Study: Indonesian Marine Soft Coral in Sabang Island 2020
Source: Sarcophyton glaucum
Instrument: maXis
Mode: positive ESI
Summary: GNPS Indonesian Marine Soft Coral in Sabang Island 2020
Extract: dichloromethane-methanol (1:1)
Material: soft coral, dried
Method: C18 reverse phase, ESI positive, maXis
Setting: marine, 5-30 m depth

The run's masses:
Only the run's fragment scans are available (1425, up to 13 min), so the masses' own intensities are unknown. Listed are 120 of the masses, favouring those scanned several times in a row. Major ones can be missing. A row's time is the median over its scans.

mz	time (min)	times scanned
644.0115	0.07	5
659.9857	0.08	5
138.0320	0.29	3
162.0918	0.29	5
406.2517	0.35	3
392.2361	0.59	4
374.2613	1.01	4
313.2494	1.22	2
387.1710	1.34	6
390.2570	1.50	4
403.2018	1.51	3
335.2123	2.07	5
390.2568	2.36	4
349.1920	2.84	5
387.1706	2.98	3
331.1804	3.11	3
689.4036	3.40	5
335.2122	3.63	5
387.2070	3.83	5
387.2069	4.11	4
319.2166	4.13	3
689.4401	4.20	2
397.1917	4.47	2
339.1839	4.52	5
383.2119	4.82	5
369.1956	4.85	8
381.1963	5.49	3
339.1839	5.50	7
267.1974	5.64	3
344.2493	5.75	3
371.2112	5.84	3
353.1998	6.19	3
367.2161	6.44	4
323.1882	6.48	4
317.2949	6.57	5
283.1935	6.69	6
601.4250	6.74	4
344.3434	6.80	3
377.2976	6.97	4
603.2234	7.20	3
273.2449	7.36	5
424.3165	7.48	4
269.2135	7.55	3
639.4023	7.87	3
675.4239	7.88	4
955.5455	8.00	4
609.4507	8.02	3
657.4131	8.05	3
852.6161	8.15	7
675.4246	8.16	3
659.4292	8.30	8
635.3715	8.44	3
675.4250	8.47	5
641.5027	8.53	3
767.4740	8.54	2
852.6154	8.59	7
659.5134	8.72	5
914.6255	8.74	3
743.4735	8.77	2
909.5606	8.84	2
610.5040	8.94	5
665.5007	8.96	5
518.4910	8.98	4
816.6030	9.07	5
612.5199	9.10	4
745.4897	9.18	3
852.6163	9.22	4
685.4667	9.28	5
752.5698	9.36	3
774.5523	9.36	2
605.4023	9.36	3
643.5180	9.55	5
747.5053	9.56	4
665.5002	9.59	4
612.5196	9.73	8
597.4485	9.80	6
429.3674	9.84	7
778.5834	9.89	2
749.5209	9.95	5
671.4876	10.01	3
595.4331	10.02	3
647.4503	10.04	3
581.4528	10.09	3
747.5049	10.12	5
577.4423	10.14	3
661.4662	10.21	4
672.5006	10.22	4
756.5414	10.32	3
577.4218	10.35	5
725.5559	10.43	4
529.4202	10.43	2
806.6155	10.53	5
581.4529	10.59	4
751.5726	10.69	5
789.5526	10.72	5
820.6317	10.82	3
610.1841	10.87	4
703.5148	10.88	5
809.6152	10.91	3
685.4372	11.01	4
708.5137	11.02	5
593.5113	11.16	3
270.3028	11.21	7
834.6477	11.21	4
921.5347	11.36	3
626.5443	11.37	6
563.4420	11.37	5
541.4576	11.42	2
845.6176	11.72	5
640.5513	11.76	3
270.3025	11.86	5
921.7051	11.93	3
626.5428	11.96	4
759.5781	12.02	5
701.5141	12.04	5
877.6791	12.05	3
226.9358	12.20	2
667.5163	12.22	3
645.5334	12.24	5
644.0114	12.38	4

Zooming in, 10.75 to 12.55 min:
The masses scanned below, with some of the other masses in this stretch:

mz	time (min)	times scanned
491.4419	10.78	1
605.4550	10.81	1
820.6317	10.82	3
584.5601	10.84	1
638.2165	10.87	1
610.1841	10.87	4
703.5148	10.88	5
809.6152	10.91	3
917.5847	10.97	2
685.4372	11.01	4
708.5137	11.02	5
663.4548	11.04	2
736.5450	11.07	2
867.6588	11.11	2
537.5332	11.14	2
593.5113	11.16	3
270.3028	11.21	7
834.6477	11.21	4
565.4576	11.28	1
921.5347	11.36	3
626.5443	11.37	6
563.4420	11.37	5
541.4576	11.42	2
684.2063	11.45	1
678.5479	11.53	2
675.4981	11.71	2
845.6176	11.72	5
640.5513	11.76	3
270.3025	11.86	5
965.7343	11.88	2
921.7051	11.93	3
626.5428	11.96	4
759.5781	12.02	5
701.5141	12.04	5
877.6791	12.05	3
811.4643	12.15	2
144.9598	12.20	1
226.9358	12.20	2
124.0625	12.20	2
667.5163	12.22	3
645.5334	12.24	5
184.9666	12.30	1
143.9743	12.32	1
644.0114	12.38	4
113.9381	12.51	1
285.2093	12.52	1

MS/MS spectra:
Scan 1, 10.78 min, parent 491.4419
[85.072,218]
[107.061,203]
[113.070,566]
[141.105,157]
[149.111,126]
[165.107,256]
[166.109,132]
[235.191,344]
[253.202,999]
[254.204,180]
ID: No confident formula. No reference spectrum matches.

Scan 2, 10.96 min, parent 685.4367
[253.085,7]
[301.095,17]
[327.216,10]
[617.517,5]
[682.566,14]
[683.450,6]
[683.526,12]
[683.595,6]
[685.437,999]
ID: The ion is C42H63NaO4P+. This ion alone may not settle the call.

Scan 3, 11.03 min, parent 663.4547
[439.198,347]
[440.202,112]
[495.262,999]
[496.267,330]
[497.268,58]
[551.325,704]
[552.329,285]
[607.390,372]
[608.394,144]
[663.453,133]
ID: The ion is C42H64O4P+. A better scan would help confirm this.

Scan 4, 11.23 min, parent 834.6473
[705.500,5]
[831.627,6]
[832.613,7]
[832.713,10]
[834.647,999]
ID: Ion formula probably C47H89NNaO9+. This ion alone may not settle the call.

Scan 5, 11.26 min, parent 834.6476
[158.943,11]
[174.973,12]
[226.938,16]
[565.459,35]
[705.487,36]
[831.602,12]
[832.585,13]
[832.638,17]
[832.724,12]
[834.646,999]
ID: Ion formula probably C47H89NNaO9+. This ion alone may not settle the call.

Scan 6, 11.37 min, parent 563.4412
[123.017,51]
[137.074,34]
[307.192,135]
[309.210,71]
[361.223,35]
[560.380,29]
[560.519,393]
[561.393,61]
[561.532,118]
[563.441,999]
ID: No confident formula. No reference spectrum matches.

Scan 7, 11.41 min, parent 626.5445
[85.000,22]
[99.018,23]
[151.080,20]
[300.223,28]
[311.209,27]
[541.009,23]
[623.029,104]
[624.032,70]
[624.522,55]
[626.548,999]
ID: Low-mass fragments fit 99.018 C3H3N2O2+. No confident formula. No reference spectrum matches.

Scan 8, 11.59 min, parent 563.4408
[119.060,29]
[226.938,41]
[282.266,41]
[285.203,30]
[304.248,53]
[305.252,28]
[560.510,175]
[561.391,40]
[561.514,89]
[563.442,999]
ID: Low-mass fragments fit 119.060 C7H7N2+. No confident formula. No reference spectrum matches.

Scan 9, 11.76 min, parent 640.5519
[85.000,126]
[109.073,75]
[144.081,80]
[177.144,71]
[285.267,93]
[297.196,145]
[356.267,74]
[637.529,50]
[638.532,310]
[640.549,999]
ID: Low-mass fragments fit 144.081 C10H10N+. No confident formula. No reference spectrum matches.

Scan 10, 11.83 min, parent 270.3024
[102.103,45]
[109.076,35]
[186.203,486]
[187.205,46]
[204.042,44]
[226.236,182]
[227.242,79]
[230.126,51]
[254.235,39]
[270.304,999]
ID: No confident formula. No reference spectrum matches.

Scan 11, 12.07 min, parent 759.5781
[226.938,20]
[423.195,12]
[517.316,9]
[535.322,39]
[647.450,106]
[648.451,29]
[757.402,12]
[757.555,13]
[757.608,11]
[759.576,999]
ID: Ion formula probably C46H79O8+.

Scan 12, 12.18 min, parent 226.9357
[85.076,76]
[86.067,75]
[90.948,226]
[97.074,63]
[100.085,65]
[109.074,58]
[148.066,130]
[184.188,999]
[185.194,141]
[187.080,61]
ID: Reads as inorganic or metal-containing ion. A better scan would help confirm this. Confidence 0.78.

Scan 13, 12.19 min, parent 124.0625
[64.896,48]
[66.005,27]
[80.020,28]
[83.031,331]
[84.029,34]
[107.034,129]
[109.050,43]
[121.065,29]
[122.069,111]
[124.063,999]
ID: Low-mass fragments fit 109.050 C3H9O4+. No confident formula. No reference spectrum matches.

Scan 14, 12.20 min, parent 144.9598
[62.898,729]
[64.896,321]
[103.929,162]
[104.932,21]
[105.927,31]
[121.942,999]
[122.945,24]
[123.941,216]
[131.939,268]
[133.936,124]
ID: Reads as inorganic or metal-containing ion. Confidence 0.80.

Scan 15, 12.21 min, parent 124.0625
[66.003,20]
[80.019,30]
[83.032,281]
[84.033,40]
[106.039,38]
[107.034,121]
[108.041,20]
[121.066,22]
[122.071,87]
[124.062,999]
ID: Low-mass fragments fit 107.034 C3H7O4+. No confident formula. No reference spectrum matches.

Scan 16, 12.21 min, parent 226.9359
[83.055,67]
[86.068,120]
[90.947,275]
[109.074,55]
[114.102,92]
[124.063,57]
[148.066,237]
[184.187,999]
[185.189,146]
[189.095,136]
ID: Reads as inorganic or metal-containing ion. A better scan would help confirm this. Confidence 0.78.

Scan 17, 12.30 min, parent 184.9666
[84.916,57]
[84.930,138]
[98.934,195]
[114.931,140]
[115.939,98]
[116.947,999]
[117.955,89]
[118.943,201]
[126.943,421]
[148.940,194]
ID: Reads as inorganic or metal-containing ion. Confidence 0.80.

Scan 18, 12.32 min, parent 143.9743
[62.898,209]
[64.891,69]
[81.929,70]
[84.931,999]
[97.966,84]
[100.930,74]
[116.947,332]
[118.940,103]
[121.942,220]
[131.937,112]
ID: Reads as inorganic or metal-containing ion. Confidence 0.80.

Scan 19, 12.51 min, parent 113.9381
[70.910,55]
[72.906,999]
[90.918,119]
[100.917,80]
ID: Reads as inorganic or metal-containing ion. Confidence 0.80.

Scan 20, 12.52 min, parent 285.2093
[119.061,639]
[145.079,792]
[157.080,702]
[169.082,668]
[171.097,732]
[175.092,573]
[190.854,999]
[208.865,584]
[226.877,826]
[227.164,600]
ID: Low-mass fragments fit 119.061 C7H7N2+. No confident formula. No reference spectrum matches.

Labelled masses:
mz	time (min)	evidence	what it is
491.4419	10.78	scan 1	unknown
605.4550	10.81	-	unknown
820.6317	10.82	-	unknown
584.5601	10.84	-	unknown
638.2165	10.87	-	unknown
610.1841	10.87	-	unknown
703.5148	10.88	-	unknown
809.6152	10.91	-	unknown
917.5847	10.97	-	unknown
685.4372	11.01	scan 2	probably C42H63NaO4P+
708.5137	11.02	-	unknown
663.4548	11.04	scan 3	probably C42H64O4P+
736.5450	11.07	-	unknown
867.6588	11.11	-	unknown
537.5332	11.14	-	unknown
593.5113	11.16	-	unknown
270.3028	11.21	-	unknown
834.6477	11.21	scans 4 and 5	tentatively C47H89NNaO9+
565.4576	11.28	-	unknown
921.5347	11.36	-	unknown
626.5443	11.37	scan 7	unknown
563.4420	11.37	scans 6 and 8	unknown
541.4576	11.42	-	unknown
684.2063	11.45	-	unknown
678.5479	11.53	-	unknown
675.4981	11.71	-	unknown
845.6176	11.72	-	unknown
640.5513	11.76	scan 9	unknown
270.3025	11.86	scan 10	unknown
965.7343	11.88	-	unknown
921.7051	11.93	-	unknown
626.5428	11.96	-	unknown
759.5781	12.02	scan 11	tentatively C46H79O8+
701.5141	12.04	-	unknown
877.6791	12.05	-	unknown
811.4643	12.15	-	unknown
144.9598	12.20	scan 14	probably an inorganic or metal-containing ion
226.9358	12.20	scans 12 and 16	probably an inorganic or metal-containing ion
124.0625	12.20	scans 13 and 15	unknown
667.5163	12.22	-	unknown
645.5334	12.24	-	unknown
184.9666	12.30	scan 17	probably an inorganic or metal-containing ion
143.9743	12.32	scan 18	probably an inorganic or metal-containing ion
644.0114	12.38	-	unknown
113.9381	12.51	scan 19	probably an inorganic or metal-containing ion
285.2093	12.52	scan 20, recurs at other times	unknown (perhaps background, or a peak's tail)